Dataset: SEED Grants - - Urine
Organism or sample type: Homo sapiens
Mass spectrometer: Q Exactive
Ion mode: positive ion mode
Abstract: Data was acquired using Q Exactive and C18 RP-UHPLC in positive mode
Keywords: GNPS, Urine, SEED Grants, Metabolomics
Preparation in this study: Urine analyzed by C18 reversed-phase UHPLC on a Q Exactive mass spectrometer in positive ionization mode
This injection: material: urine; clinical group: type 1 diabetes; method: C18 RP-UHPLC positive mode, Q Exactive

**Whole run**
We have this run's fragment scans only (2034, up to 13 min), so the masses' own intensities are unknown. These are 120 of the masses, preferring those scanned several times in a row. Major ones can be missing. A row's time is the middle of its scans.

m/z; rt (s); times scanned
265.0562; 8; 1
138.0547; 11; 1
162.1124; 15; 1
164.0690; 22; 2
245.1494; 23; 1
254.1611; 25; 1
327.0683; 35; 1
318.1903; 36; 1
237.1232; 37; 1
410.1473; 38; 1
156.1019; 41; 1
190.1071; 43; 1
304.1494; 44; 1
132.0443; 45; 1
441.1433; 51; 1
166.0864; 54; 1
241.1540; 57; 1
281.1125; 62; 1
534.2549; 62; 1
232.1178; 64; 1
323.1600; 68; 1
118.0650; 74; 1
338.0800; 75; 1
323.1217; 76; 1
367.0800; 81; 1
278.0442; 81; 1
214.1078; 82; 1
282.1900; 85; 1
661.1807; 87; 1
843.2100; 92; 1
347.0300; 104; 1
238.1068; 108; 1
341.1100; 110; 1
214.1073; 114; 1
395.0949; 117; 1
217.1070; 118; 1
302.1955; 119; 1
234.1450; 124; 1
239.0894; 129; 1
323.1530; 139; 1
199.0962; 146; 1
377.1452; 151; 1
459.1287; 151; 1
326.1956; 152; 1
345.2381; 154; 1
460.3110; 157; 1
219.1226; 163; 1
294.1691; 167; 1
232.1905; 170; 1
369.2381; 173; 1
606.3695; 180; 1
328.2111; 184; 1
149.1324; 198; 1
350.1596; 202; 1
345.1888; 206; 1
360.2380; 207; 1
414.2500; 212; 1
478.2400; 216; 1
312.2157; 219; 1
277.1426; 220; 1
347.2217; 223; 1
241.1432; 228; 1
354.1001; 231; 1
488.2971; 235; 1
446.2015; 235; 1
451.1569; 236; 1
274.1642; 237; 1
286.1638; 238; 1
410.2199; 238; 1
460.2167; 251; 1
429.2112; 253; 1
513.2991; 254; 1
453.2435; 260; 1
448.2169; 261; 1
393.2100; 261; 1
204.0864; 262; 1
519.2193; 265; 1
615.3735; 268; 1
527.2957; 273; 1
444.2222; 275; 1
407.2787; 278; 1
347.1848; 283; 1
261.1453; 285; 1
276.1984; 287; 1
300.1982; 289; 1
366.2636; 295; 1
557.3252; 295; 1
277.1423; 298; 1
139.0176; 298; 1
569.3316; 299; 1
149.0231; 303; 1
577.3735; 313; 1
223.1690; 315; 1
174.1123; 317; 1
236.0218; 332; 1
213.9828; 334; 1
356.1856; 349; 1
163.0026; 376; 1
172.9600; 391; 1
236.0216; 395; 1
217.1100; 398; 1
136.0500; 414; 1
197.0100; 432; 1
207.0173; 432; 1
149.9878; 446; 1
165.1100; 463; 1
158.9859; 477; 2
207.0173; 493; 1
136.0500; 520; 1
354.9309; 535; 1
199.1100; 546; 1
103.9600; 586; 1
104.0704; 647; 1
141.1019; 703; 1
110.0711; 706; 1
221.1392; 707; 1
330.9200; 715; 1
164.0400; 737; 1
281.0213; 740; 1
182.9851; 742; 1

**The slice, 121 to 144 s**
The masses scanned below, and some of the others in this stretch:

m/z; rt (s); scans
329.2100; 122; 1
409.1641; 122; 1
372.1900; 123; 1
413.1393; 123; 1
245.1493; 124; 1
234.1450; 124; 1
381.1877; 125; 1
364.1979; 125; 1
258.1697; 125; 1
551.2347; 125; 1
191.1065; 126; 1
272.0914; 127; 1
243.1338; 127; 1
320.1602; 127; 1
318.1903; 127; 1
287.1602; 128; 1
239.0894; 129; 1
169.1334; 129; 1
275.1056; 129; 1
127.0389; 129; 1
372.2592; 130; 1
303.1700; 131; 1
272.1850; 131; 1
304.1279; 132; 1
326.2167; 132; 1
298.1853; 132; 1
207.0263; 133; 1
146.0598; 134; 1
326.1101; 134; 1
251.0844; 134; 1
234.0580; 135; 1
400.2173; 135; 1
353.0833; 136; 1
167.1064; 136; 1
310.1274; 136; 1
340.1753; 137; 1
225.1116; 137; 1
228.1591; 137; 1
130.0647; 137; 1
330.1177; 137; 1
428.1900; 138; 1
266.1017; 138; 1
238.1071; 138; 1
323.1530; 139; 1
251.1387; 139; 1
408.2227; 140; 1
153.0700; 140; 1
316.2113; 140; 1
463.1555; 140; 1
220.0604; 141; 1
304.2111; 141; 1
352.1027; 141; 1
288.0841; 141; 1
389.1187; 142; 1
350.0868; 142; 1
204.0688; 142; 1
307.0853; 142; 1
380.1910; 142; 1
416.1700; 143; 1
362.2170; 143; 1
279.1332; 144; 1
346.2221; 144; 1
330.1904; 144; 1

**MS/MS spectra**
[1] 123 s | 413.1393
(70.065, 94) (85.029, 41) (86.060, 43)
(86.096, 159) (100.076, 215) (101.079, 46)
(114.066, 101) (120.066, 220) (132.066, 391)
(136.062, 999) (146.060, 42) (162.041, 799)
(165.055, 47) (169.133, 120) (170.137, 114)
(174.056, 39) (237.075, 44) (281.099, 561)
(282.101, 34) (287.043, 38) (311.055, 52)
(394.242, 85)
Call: Likely N6-Threonylcarbamoyladenosine, CC(O)C(NC(=O)Nc1ncnc2c1ncn2C1OC(CO)C(O)C1O)C(=O)O (C15H20N6O8, [M+H]+). Confidence 0.71. Likely class: Purine nucleosides.
Structure candidates for C15H20N6O8 [M+H]+, most likely first:
N6-Threonylcarbamoyladenosine, CC(O)C(NC(=O)Nc1ncnc2c1ncn2C1OC(CO)C(O)C1O)C(=O)O: 71%
other: 29%

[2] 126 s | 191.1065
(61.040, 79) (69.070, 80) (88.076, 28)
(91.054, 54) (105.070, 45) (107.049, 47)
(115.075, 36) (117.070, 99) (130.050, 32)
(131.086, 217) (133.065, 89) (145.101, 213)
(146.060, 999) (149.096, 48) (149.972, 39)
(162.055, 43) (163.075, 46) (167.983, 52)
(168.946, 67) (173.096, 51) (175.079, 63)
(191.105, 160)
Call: Ion formula C12H15O2+; adduct and structure open.

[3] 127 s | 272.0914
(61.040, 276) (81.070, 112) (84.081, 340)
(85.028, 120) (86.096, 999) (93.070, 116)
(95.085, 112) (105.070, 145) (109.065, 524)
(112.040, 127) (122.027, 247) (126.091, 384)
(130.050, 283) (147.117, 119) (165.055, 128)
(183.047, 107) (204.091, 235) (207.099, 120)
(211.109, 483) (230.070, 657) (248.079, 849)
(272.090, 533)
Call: Low-mass fragments fit 112.040 C5H6NO2+, 109.065 C7H9O+, 105.070 C8H9+, 86.096 C5H12N+, 84.081 C5H10N+. Commonly read as 86.096 (leucine or isoleucine immonium), 84.081 (lysine or pipecolate immonium), though other structures fit.

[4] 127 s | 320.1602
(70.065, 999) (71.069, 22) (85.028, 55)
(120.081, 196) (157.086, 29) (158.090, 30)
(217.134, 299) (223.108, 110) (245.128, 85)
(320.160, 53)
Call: [M+H]+ of C16H21N3O4; probably Pro-Phe-Gly, O=C(O)CNC(=O)C(Cc1ccccc1)NC(=O)C1CCCN1 or a near isomer. Confidence 0.78. Likely class: Polypeptides.

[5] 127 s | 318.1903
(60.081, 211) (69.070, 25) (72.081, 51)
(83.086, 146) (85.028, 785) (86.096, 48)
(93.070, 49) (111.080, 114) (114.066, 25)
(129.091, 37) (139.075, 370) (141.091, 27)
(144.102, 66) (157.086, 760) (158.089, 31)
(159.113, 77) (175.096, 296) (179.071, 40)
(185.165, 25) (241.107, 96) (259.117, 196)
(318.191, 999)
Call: Peaks explained: 175.096 C8H15O4+, 157.086 C8H13O3+, 139.075 C8H11O2+, 85.028 C4H5O2+. Tentatively the lipid CAR 8:1;O2 (C15H27NO6, [M+H]+). Confidence 0.52.

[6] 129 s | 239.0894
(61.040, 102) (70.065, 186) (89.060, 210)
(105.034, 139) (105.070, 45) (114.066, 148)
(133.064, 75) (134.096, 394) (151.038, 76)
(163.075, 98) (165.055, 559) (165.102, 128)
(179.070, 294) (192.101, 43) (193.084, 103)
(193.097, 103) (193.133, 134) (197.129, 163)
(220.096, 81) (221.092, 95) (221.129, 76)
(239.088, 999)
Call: Neutral losses: CH2O2 to 193.084. Low-mass fragments fit 134.096 C9H12N+, 114.066 C4H8N3O+, 105.070 C8H9+, 89.060 C4H9O2+, 70.065 C4H8N+. Commonly read as 89.060 (polyethylene glycol unit), 70.065 (proline immonium), though other structures fit.

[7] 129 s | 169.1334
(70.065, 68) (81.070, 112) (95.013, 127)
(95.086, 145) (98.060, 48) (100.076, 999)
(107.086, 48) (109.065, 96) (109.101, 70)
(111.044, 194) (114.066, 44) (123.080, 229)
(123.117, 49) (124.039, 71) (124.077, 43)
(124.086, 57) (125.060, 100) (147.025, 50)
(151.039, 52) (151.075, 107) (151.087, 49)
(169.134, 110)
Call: C9H17N2O+; most likely C9H16N2O as [M+H]+. No structure assigned. Confidence 0.86.

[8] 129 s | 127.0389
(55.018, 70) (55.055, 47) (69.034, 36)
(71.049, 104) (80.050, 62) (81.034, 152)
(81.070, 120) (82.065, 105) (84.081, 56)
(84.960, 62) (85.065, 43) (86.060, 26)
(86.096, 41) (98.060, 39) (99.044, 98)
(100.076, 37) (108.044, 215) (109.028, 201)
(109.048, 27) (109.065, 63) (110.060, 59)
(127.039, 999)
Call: Neutral losses: H2O to 109.028, CO to 99.044, CH2O2 to 81.034. Low-mass fragments fit 109.028 C6H5O2+, 99.044 C5H7O2+, 81.034 C5H5O+, 71.049 C4H7O+, 55.018 C3H3O+.

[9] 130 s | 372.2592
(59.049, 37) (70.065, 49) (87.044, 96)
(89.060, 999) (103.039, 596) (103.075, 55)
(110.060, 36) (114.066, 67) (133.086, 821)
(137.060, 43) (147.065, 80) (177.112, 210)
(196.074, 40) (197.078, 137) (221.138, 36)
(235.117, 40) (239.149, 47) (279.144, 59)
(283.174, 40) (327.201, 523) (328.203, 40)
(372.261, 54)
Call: Assigned ions: 327.201 C14H31O8+, 133.086 C6H13O3+, 103.039 C4H7O3+, 89.060 C4H9O2+. C16H38NO8+; most likely C16H34O8 as [M+NH4]+. No structure assigned. Confidence 0.82.
Structure candidates for C16H34O8 [M+NH4]+, most likely first:
CCOCCOCCOCCOCCOCCOCCOCCO: 13%
other: 87%

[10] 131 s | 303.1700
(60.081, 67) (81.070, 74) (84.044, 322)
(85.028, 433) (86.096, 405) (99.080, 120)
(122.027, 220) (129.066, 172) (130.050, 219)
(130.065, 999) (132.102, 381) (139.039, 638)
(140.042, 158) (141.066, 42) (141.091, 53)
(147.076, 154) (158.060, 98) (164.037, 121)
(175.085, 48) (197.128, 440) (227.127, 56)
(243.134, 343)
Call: Fragments: 197.128 C10H17N2O2+, 139.039 C7H7O3+, 130.065 C9H8N+, 85.028 C4H5O2+. Ion formula probably C17H23N2O3+. Confidence 0.57. Likely class: Carboxylic acids and derivatives.
Structure candidates for C17H22N2O3 [M+H]+, most likely first:
2-[3-(1H-indol-3-yl)propanoylamino]-4-methylpentanoic acid, CC(C)CC(NC(=O)CCc1c[nH]c2ccccc12)C(=O)O: 14%
2-[3-(1H-indol-3-yl)propanoylamino]-3-methylpentanoic acid, CCC(C)C(NC(=O)CCc1c[nH]c2ccccc12)C(=O)O: 8%
2-(3-indol-1-ylpropanoylamino)-3-methylpentanoic acid, CCC(C)C(NC(=O)CCn1ccc2ccccc21)C(=O)O: 4%
2-(3-indol-1-ylpropanoylamino)-4-methylpentanoic acid, CC(C)CC(NC(=O)CCn1ccc2ccccc21)C(=O)O: 3%
other: 71%

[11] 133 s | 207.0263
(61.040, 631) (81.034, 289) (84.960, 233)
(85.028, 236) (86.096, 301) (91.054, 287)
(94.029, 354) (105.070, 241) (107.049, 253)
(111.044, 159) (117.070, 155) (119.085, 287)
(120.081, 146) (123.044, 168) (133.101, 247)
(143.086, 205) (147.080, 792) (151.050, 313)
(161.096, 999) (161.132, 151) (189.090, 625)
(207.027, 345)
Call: Low-mass fragments fit 123.044 C7H7O2+, 111.044 C6H7O2+, 107.049 C7H7O+, 85.028 C4H5O2+, 81.034 C5H5O+.

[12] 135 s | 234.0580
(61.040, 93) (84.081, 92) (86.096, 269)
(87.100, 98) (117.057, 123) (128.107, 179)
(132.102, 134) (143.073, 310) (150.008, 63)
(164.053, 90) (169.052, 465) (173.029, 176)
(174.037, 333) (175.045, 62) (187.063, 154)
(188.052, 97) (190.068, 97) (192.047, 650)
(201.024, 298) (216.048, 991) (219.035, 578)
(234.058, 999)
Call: C12H12NO2S+; most likely C12H11NO2S as [M+H]+. No structure assigned. Confidence 0.90.

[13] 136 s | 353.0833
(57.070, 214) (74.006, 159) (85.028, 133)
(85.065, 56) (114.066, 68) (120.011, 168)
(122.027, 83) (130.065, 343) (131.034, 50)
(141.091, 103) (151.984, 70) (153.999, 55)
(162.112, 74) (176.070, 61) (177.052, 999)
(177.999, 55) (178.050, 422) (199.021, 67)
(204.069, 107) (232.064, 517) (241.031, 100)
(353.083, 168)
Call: C12H21N2O6S2+; most likely C12H20N2O6S2 as [M+H]+. No structure assigned. Confidence 0.83. Likely class: Carboxylic acids and derivatives. This scan alone may not settle the call.

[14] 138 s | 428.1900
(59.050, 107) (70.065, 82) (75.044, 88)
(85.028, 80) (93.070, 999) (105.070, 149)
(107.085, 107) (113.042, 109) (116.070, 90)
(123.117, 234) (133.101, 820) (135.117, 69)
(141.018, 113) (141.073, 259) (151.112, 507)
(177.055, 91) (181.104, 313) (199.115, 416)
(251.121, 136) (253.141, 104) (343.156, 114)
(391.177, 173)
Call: Ranked ion formulas (unconfirmed): C24H30NO4S+ 0.12. Low-mass fragments fit 151.112 C10H15O+, 133.101 C10H13+, 123.117 C9H15+, 105.070 C8H9+, 93.070 C7H9+.

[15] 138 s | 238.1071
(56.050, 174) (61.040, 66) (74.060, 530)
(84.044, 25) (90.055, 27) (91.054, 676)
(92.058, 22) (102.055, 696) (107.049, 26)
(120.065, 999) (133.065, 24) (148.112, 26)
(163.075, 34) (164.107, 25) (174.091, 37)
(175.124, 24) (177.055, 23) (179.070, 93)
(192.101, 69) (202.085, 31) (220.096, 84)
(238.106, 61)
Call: Fragment formulas: 120.065 C4H10NO3+, 102.055 C4H8NO2+. [M+H]+ of C12H15NO4; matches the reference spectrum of C(C(=O)NC(C(=O)O)C(C)O)c1ccccc1.

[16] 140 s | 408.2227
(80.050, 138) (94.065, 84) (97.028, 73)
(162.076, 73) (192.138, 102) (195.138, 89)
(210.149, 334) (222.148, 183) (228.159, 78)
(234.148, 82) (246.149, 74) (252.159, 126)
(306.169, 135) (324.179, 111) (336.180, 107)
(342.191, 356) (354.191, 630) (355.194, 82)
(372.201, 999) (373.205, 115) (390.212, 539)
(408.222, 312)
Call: C18H34NO9+; most likely C18H33NO9 as [M+H]+. No structure assigned. Confidence 0.76.

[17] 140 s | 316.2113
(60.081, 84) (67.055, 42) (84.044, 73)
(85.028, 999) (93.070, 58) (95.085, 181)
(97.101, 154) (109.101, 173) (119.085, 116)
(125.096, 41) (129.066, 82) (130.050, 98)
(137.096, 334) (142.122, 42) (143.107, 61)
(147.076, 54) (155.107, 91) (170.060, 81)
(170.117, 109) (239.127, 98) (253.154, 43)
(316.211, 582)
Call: Assigned product ions: 137.096 C9H13O+, 95.085 C7H11+, 85.028 C4H5O2+. [M+H]+ of CAR 9:1;O, C16H29NO5 (rule-based lipid annotation).

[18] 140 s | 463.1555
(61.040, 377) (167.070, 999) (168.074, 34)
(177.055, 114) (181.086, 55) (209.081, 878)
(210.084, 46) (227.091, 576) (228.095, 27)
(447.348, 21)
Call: Ranked ion formulas (unconfirmed): C18H27N2O12+ 0.73. The first would be C18H26N2O12 as [M+H]+. If C18H27N2O12+: fragment formulas: 227.091 C11H15O5+, 209.081 C11H13O4+, 167.070 C9H11O3+.

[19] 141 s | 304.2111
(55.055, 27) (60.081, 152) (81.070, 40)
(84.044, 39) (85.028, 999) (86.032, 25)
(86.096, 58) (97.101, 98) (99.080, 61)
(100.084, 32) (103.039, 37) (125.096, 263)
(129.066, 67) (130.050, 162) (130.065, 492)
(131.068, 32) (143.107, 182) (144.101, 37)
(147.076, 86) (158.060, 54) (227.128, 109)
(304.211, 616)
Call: [M+H]+ of CAR 8:0;O, C15H29NO5 (rule-based lipid annotation).

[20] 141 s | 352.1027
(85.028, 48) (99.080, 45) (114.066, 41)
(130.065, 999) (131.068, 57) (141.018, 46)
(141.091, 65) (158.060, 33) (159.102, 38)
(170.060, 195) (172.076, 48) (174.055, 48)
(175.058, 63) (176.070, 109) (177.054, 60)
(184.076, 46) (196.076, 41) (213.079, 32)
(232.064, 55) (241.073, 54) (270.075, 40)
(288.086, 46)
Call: C16H18NO8+; most likely C16H17NO8 as [M+H]+. No structure assigned. Confidence 0.97.

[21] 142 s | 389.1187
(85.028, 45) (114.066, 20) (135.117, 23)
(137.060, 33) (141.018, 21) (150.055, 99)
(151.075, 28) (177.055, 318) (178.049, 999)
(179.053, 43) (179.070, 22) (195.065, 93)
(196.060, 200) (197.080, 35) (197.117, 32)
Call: Fragments: 196.060 C9H10NO4+, 195.065 C10H11O4+, 178.049 C9H8NO3+, 177.055 C10H9O3+, 150.055 C8H8NO2+, 85.028 C4H5O2+. C15H21N2O10+; most likely C15H17NO10 as [M+NH4]+. No structure assigned. Confidence 0.97. Likely class: Organooxygen compounds.
Structure candidates for C15H17NO10 [M+NH4]+, most likely first:
COc1ccc2c(c1)OC(OC1OC(C(=O)O)C(O)C(O)C1O)C(=O)N2: 50%
Cc1ccc2c(c1)OC(OC1OC(C(=O)O)C(O)C(O)C1O)C(=O)N2O (in silico): 3%
other: 47%

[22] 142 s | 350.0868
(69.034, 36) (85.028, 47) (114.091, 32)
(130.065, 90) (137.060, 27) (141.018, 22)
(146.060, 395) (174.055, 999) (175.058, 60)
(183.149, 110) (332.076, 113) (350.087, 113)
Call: Fragment formulas: 332.076 C16H14NO7+, 174.055 C10H8NO2+, 146.060 C9H8NO+, 130.065 C9H8N+. C16H16NO8+; most likely C16H15NO8 as [M+H]+. No structure assigned. Confidence 0.97.

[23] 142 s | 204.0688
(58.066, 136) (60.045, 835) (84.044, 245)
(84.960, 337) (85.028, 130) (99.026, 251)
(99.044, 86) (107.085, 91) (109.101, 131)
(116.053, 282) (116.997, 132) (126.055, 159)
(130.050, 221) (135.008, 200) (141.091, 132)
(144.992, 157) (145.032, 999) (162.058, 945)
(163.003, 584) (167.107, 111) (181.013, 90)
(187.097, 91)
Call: C8H14NO3S+; most likely C8H13NO3S as [M+H]+. No structure assigned. Confidence 0.92. Likely class: Carboxylic acids and derivatives.
Structure candidates for C8H13NO3S [M+H]+, most likely first:
3-acetyl-2-ethyl-1,3-thiazolidine-4-carboxylic acid, CCC1SCC(C(=O)O)N1C(C)=O: 22%
N-acetyl-S-allylcysteine, C=CCSCC(NC(C)=O)C(=O)O: 12%
other: 66%

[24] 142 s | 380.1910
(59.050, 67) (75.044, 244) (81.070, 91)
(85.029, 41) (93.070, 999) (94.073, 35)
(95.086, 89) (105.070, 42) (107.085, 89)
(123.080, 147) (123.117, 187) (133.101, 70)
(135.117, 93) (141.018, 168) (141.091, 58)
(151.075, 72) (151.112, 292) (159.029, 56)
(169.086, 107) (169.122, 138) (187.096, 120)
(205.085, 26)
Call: C16H30NO9+; most likely C16H26O9 as [M+NH4]+. No structure assigned. Confidence 0.96.

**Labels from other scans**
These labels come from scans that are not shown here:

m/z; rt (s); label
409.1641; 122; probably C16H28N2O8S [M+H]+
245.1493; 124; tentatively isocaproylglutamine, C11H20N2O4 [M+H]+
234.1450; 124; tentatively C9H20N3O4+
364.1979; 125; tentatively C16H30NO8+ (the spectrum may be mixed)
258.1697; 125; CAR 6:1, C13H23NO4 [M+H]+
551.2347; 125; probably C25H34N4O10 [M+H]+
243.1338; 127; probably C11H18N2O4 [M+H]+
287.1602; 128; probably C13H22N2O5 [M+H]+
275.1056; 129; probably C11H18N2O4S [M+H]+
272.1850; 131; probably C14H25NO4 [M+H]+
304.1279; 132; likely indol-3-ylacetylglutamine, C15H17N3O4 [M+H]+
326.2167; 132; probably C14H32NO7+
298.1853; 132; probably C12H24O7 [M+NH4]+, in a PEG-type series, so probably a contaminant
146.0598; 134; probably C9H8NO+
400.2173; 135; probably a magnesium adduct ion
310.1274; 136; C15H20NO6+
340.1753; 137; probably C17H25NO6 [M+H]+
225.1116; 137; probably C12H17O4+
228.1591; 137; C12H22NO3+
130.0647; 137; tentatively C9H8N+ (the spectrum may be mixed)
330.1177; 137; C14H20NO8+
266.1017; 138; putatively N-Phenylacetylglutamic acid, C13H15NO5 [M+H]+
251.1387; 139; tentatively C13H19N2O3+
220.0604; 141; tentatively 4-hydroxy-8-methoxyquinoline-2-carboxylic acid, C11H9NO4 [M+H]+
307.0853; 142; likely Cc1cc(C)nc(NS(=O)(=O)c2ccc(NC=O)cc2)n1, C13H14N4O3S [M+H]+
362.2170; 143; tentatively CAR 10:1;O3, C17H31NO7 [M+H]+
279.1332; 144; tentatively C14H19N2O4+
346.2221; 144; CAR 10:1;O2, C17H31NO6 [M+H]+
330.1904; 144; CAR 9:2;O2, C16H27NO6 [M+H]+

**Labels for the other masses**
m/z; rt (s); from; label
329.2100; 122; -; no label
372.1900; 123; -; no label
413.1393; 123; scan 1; likely N6-Threonylcarbamoyladenosine, C15H20N6O8 [M+H]+
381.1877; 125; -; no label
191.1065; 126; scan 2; probably C12H15O2+
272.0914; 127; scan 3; no label
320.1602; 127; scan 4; likely Pro-Phe-Gly or an isomer, C16H21N3O4 [M+H]+
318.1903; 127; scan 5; tentatively CAR 8:1;O2, C15H27NO6 [M+H]+
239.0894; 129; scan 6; no label
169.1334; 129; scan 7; probably C9H16N2O [M+H]+
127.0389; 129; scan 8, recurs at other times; no label (perhaps background, or a peak's tail)
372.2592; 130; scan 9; probably C16H34O8 [M+NH4]+
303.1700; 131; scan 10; tentatively C17H23N2O3+
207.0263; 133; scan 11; no label
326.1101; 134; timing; probably [M+Na]+ of the molecule that gives 304.1279 (likely indol-3-ylacetylglutamine)
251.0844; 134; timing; probably [M+NH4]+ of the molecule that gives 234.0580 (C12H11NO2S)
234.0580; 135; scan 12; probably C12H11NO2S [M+H]+
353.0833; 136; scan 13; probably C12H20N2O6S2 [M+H]+
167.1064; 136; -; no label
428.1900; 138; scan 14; no label
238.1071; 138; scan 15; putatively CC(O)C(NC(=O)Cc1ccccc1)C(=O)O, C12H15NO4 [M+H]+
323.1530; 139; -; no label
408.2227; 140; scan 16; probably C18H33NO9 [M+H]+
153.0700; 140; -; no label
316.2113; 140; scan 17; CAR 9:1;O, C16H29NO5 [M+H]+
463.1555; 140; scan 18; no label
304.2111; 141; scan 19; CAR 8:0;O, C15H29NO5 [M+H]+
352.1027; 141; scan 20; probably C16H17NO8 [M+H]+
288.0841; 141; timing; probably [M+Na]+ of the molecule that gives 266.1017 (putatively N-Phenylacetylglutamic acid)
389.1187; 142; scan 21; probably C15H17NO10 [M+NH4]+
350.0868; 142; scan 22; probably C16H15NO8 [M+H]+
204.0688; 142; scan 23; probably C8H13NO3S [M+H]+
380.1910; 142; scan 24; probably C16H26O9 [M+NH4]+
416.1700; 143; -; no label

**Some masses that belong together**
- At 132 s, 2 masses probably come from one molecule, likely indol-3-ylacetylglutamine (C15H17N3O4): 304.1279 [M+H]+ and 326.1101 [M+Na]+.
- At 135 s, 2 masses probably come from one molecule, C12H11NO2S: 234.0580 [M+H]+ and 251.0844 [M+NH4]+.
- At 138 s, 2 masses probably come from one molecule, putatively N-Phenylacetylglutamic acid (C13H15NO5): 266.1017 [M+H]+ and 288.0841 [M+Na]+.